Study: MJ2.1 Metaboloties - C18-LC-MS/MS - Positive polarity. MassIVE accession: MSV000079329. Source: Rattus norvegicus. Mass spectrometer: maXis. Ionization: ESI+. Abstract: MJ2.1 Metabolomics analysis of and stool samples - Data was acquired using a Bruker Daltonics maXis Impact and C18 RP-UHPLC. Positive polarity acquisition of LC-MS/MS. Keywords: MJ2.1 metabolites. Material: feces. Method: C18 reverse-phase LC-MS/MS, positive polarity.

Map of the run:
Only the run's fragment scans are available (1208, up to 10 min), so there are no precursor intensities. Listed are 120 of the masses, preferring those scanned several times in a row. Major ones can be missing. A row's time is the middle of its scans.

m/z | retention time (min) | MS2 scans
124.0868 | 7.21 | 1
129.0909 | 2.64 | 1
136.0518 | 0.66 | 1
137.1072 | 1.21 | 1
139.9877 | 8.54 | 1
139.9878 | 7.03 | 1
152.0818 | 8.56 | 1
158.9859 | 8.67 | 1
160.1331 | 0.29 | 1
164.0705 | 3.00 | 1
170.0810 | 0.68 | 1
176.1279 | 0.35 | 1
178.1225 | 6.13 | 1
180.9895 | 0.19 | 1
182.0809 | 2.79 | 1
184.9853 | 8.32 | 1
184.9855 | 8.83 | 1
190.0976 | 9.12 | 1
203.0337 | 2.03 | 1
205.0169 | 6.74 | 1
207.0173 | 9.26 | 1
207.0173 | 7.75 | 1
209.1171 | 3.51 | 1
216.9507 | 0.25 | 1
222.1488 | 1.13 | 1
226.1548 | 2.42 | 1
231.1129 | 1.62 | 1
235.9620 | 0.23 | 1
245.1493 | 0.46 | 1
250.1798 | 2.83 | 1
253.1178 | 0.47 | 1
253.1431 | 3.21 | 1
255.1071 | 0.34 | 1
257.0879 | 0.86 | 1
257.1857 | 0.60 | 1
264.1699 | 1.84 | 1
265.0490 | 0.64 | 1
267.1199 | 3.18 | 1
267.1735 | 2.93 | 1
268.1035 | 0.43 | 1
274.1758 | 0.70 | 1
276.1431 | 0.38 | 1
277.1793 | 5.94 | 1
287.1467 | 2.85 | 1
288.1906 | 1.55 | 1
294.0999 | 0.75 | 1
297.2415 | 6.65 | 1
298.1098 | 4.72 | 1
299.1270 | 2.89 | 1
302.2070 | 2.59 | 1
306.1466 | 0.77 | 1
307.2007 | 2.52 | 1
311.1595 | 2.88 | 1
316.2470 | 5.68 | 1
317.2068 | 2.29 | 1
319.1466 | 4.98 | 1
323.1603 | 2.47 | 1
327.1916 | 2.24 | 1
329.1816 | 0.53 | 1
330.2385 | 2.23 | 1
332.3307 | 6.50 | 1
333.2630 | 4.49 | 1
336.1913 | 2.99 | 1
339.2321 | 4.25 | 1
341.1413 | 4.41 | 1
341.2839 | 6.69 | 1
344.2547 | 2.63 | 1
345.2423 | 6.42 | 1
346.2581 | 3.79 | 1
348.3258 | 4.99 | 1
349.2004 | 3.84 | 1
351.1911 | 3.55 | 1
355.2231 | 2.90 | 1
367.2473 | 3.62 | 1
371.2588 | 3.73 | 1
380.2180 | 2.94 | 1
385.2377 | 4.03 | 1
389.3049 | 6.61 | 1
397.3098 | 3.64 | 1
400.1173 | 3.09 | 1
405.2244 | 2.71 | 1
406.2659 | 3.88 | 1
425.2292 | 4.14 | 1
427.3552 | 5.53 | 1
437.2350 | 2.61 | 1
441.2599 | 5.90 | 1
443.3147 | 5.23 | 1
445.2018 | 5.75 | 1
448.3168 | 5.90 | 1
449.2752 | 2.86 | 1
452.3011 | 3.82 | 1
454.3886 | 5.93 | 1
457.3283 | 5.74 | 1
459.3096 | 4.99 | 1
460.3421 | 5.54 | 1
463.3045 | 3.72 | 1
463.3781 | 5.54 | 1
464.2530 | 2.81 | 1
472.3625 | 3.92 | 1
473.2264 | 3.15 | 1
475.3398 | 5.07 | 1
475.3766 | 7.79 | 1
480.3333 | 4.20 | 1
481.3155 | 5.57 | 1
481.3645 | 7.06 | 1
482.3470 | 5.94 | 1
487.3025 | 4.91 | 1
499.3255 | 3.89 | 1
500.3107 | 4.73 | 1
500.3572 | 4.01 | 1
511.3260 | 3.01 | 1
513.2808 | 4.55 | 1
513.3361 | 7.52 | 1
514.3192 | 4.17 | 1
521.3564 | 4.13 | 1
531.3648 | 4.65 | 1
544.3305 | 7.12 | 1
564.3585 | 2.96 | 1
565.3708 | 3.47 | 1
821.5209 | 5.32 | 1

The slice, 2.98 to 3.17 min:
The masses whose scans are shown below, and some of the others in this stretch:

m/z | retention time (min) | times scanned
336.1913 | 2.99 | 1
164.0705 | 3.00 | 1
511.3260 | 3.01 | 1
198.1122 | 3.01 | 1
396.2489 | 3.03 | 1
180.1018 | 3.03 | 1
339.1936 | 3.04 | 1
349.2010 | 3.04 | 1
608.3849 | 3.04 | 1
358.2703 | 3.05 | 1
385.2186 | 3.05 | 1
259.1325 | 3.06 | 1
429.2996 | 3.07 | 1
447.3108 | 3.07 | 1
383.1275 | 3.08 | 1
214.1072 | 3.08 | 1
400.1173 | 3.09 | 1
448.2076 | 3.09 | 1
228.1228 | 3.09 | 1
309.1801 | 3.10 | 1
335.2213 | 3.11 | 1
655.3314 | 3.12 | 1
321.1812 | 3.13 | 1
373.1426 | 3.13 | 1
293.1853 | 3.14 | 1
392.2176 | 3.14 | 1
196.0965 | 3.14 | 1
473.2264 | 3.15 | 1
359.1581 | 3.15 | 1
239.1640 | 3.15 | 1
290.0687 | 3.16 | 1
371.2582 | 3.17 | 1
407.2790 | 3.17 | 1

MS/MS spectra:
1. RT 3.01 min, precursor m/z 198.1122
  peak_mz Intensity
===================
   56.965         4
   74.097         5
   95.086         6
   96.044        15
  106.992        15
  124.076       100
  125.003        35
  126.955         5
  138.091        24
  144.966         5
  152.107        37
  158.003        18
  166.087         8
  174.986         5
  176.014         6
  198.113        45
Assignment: Ion formula probably C10H16NO3+. (p = 0.63).
Peak formulas, by exact mass: 74.097 = C4H12N+; 95.086 = C7H11+; 96.044 = C5H6NO+; 124.076 = C7H10NO+; 138.091 = C8H12NO+; 152.107 = C9H14NO+; 166.087 = C9H12NO2+; 198.113 = precursor

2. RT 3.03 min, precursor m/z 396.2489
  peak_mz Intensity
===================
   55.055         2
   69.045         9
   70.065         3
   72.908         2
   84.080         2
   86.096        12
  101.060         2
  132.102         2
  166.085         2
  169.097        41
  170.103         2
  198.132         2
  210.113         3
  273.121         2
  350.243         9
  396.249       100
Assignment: Likely formula C20H33N3O5 ([M+H]+, ion C20H34N3O5+). (p = 0.71).
Peak formulas, by exact mass: 55.055 = C4H7+; 69.045 = C3H5N2+; 70.065 = C4H8N+; 84.080 = C5H10N+; 86.096 = C5H12N+; 101.060 = C5H9O2+; 132.102 = C6H14NO2+; 166.085 = C9H12NO2+; 169.097 = C8H13N2O2+; 210.113 = C11H16NO3+; 350.243 = C19H32N3O3+; 396.249 = precursor

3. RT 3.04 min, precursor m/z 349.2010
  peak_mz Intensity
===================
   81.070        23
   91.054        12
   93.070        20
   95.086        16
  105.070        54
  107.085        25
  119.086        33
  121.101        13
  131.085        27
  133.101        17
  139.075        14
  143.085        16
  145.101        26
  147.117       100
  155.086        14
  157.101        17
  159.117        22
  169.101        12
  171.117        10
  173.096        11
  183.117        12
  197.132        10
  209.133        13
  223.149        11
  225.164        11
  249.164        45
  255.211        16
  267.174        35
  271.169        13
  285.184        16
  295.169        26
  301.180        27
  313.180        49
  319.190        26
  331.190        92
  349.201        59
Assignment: Likely formula C20H28O5 ([M+H]+, ion C20H29O5+). (p = 0.86).
Peak formulas, by exact mass: 81.070 = C6H9+; 91.054 = C7H7+; 93.070 = C7H9+; 95.086 = C7H11+; 105.070 = C8H9+; 107.085 = C8H11+; 119.086 = C9H11+; 121.101 = C9H13+; 131.085 = C10H11+; 133.101 = C10H13+; 139.075 = C8H11O2+; 143.085 = C11H11+; 145.101 = C11H13+; 147.117 = C11H15+; 155.086 = C12H11+; 157.101 = C12H13+; 159.117 = C12H15+; 169.101 = C13H13+; 171.117 = C13H15+; 173.096 = C12H13O+; 183.117 = C14H15+; 197.132 = C15H17+; 223.149 = C17H19+; 225.164 = C17H21+; 249.164 = C19H21+; 267.174 = C19H23O+; 271.169 = C18H23O2+; 285.184 = C19H25O2+; 295.169 = C20H23O2+; 301.180 = C19H25O3+; 313.180 = C20H25O3+; 319.190 = C19H27O4+; 331.190 = C20H27O4+; 349.201 = precursor

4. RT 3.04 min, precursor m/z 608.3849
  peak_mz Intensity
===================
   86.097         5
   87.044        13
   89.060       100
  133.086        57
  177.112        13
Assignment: Best structure, with high confidence: HO-PEG13-OH, OCCOCCOCCOCCOCCOCCOCCOCCOCCOCCOCCOCCOCCO (C26H54O14, [M+NH4]+). (p = 0.97).
Possible structures for C26H54O14 [M+NH4]+ (probability): HO-PEG13-OH, OCCOCCOCCOCCOCCOCCOCCOCCOCCOCCOCCOCCOCCO: 97%; other: 3%
Peak formulas, by exact mass: 87.044 = C4H7O2+; 89.060 = C4H9O2+; 133.086 = C6H13O3+; 177.112 = C8H17O4+

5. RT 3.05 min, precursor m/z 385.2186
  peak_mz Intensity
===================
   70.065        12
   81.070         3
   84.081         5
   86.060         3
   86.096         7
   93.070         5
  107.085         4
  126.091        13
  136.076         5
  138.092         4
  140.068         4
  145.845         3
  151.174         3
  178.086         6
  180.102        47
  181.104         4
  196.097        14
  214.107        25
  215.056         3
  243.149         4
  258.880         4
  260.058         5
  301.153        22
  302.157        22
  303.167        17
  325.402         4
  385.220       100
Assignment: Low-mass fragments fit 138.092 C8H12NO+, 136.076 C8H10NO+, 126.091 C7H12NO+, 107.085 C8H11+, 93.070 C7H9+, 86.096 C5H12N+, 86.060 C4H8NO+, 84.081 C5H10N+, 81.070 C6H9+, 70.065 C4H8N+.

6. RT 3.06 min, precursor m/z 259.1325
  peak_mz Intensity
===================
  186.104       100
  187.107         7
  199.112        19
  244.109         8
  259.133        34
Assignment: Composition C16H19O3+; not identified further. (p = 0.99).
Peak formulas, by exact mass: 186.104 = C13H14O+•; 199.112 = C14H15O+; 259.133 = precursor

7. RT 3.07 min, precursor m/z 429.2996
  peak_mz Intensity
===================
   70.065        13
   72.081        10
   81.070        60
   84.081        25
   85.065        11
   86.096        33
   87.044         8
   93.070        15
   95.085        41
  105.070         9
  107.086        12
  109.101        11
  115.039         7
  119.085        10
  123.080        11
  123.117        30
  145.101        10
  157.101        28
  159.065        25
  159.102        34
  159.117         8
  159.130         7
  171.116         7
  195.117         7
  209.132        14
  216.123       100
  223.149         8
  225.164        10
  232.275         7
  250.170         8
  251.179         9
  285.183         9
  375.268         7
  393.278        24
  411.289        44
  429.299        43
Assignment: Mass differences fit H2O to 411.289, 2 H2O to 393.278. Low-mass fragments fit 171.116 C13H15+, 159.117 C12H15+, 159.102 C8H15O3+, 157.101 C12H13+, 145.101 C11H13+, 123.117 C9H15+, 123.080 C8H11O+, 119.085 C9H11+, 115.039 C5H7O3+, 109.101 C8H13+, 107.086 C8H11+, 105.070 C8H9+, 95.085 C7H11+, 93.070 C7H9+, 87.044 C4H7O2+, 86.096 C5H12N+, 85.065 C5H9O+, 84.081 C5H10N+, 81.070 C6H9+, 72.081 C4H10N+, 70.065 C4H8N+.

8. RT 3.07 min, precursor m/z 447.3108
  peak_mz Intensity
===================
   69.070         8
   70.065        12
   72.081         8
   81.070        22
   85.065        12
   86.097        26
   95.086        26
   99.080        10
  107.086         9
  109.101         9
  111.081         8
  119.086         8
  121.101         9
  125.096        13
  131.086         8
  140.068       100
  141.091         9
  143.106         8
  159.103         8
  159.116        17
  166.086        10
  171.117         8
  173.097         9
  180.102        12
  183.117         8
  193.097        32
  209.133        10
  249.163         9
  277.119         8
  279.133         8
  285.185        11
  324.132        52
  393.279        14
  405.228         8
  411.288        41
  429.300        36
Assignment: Mass differences fit H2O to 429.300, 3 H2O to 393.279. Low-mass fragments fit 171.117 C13H15+, 143.106 C8H15O2+, 141.091 C8H13O2+, 131.086 C10H11+, 125.096 C8H13O+, 121.101 C9H13+, 119.086 C9H11+, 111.081 C7H11O+, 109.101 C8H13+, 107.086 C8H11+, 99.080 C6H11O+, 95.086 C7H11+, 86.097 C5H12N+, 85.065 C5H9O+, 81.070 C6H9+, 72.081 C4H10N+, 70.065 C4H8N+, 69.070 C5H9+.

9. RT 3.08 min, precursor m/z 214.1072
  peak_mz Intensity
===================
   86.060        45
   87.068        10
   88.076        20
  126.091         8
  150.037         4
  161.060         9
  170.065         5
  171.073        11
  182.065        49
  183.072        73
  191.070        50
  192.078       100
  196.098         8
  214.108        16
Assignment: Composition C10H16NO4+; not identified further. A better scan would help confirm this. Much of the strong signal is not assigned to this ion.

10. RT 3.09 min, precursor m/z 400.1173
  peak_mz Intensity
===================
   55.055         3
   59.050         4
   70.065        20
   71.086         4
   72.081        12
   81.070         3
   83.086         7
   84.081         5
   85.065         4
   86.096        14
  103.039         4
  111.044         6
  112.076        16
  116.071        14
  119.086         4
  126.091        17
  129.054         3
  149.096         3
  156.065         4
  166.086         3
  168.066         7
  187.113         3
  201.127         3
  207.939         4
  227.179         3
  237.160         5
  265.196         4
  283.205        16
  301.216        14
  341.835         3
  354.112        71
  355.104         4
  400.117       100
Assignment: Mass differences fit CH2O2 to 354.112. Ranked ion formulas (unconfirmed): C24H18NO5+, score 0.55; C16H22N3O7S+, score 0.31; C21H19FNO6+, score 0.14. Top candidate: [M+H]+ of C24H17NO5. Under C24H18NO5+: assigned product ions: 354.112 C23H16NO3+, 168.066 C8H10NO3+, 129.054 C6H9O3+, 111.044 C6H7O2+, 103.039 C4H7O3+, 81.070 C6H9+, 70.065 C4H8N+, 59.050 C3H7O+, 55.055 C4H7+.

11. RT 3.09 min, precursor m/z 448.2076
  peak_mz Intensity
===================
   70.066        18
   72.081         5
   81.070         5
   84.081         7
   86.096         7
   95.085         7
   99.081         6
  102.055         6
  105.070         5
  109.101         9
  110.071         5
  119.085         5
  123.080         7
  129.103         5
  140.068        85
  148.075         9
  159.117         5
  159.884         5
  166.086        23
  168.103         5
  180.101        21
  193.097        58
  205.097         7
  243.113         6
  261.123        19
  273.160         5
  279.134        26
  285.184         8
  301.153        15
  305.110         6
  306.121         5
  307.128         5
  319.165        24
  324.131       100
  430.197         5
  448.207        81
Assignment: Mass differences fit C5H7NO3 to 319.165. Low-mass fragments fit 159.117 C12H15+, 123.080 C8H11O+, 119.085 C9H11+, 110.071 C5H8N3+, 109.101 C8H13+, 102.055 C4H8NO2+, 99.081 C6H11O+, 95.085 C7H11+, 86.096 C5H12N+, 84.081 C5H10N+, 81.070 C6H9+, 72.081 C4H10N+, 70.066 C4H8N+.

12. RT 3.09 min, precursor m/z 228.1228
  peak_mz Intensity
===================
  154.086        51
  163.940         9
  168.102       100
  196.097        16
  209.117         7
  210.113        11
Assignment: Composition C11H18NO4+; not identified further. (p = 1.00).
Peak formulas, by exact mass: 154.086 = C8H12NO2+; 168.102 = C9H14NO2+; 196.097 = C10H14NO3+; 210.113 = C11H16NO3+

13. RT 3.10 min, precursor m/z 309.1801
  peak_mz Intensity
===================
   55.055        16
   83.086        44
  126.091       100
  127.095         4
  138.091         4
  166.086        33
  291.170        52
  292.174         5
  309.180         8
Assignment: Ion C16H25N2O4+; neutral C16H24N2O4, RDBE 6; structure open.
Peak formulas, by exact mass: 55.055 = C4H7+; 83.086 = C6H11+; 126.091 = C7H12NO+; 138.091 = C8H12NO+; 166.086 = C9H12NO2+; 291.170 = C16H23N2O3+; 309.180 = precursor

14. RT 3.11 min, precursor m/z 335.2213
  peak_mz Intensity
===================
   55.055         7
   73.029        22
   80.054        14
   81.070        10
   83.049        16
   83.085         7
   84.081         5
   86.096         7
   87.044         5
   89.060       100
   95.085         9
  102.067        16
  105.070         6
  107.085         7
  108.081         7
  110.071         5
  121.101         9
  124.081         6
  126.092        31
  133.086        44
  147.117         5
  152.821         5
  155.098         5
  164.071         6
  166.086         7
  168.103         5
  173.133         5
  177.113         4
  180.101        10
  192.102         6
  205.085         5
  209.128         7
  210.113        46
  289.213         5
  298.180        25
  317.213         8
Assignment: Likely formula C20H30O4 ([M+H]+, ion C20H31O4+). (p = 0.95).
Possible structures for C20H30O4 [M+H]+ (probability): Prostaglandin J2, CCCCCC(O)C=CC1C(=O)C=CC1CC=CCCCC(=O)O: 8%; CC1(C(=O)O)CCCC2(C)C3CCC4CC3(CCC12)CC4C(=O)O: 6%; other: 86%
Peak formulas, by exact mass: 55.055 = C4H7+; 73.029 = C3H5O2+; 81.070 = C6H9+; 83.049 = C5H7O+; 83.085 = C6H11+; 87.044 = C4H7O2+; 95.085 = C7H11+; 105.070 = C8H9+; 107.085 = C8H11+; 121.101 = C9H13+; 147.117 = C11H15+; 173.133 = C13H17+; 205.085 = C12H13O3+

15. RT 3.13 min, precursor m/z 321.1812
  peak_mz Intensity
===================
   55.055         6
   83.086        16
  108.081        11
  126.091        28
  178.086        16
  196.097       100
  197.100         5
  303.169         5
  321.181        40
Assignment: Ion formula probably C17H25N2O4+. (p = 0.81).
Peak formulas, by exact mass: 55.055 = C4H7+; 83.086 = C6H11+; 108.081 = C7H10N+; 126.091 = C7H12NO+; 178.086 = C10H12NO2+; 196.097 = C10H14NO3+; 303.169 = C17H23N2O3+; 321.181 = precursor

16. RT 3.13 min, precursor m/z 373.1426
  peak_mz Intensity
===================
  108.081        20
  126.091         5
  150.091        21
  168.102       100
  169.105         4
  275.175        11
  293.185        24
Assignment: Mass differences fit SO3 to 293.185. Ranked ion formulas (unconfirmed): C16H25N2O6S+, score 0.66. Top candidate: [M+H]+ of C16H24N2O6S. Under C16H25N2O6S+: assigned ions: 293.185 C16H25N2O3+, 275.175 C16H23N2O2+, 168.102 C9H14NO2+, 150.091 C9H12NO+, 126.091 C7H12NO+, 108.081 C7H10N+.

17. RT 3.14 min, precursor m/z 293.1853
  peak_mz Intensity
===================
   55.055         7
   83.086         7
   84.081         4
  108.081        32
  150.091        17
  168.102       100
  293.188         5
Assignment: Composition C16H25N2O3+; not identified further. (p = 0.98).
Peak formulas, by exact mass: 55.055 = C4H7+; 83.086 = C6H11+; 84.081 = C5H10N+; 108.081 = C7H10N+; 150.091 = C9H12NO+; 168.102 = C9H14NO2+; 293.188 = precursor

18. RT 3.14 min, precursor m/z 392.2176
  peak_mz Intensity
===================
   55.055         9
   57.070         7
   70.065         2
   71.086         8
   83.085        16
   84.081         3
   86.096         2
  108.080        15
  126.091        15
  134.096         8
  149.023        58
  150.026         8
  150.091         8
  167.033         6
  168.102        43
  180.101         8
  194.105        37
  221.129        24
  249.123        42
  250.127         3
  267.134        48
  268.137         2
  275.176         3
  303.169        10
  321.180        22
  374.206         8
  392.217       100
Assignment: Ion formula probably C20H30N3O5+. (p = 0.54).
Peak formulas, by exact mass: 55.055 = C4H7+; 57.070 = C4H9+; 70.065 = C4H8N+; 71.086 = C5H11+; 83.085 = C6H11+; 84.081 = C5H10N+; 86.096 = C5H12N+; 108.080 = C7H10N+; 126.091 = C7H12NO+; 134.096 = C9H12N+; 149.023 = C8H5O3+; 150.091 = C9H12NO+; 167.033 = C8H7O4+; 168.102 = C9H14NO2+; 180.101 = C10H14NO2+; 194.105 = C10H14N2O2+•; 221.129 = C12H17N2O2+; 249.123 = C13H17N2O3+; 267.134 = C13H19N2O4+; 275.176 = C16H23N2O2+; 321.180 = C17H25N2O4+; 374.206 = C20H28N3O4+; 392.217 = precursor

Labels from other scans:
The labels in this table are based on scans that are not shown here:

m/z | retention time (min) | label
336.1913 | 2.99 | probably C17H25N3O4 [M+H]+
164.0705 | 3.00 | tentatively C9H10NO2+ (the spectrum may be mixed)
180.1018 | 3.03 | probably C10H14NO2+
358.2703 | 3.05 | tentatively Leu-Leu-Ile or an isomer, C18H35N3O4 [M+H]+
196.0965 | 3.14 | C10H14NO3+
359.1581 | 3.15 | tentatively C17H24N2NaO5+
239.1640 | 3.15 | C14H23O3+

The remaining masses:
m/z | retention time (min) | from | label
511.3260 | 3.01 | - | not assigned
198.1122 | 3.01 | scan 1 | tentatively C10H16NO3+
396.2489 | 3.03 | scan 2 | probably C20H33N3O5 [M+H]+
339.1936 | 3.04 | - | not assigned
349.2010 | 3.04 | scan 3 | probably C20H28O5 [M+H]+
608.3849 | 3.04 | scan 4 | HO-PEG13-OH, C26H54O14 [M+NH4]+, usually a lab contaminant
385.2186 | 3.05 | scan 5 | not assigned
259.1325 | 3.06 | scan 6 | C16H19O3+
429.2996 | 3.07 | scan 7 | not assigned
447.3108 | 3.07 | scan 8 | not assigned
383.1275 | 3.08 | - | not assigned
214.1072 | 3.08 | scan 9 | probably C10H16NO4+ (the spectrum may be mixed)
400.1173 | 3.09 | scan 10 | not assigned
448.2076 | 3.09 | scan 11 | not assigned
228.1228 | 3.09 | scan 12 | C11H18NO4+
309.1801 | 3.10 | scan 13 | C16H25N2O4+
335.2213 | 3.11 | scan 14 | probably C20H30O4 [M+H]+
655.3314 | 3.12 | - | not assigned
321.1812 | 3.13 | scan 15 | tentatively C17H25N2O4+
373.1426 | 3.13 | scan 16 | not assigned
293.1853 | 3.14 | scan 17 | C16H25N2O3+
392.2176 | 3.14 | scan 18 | tentatively C20H30N3O5+
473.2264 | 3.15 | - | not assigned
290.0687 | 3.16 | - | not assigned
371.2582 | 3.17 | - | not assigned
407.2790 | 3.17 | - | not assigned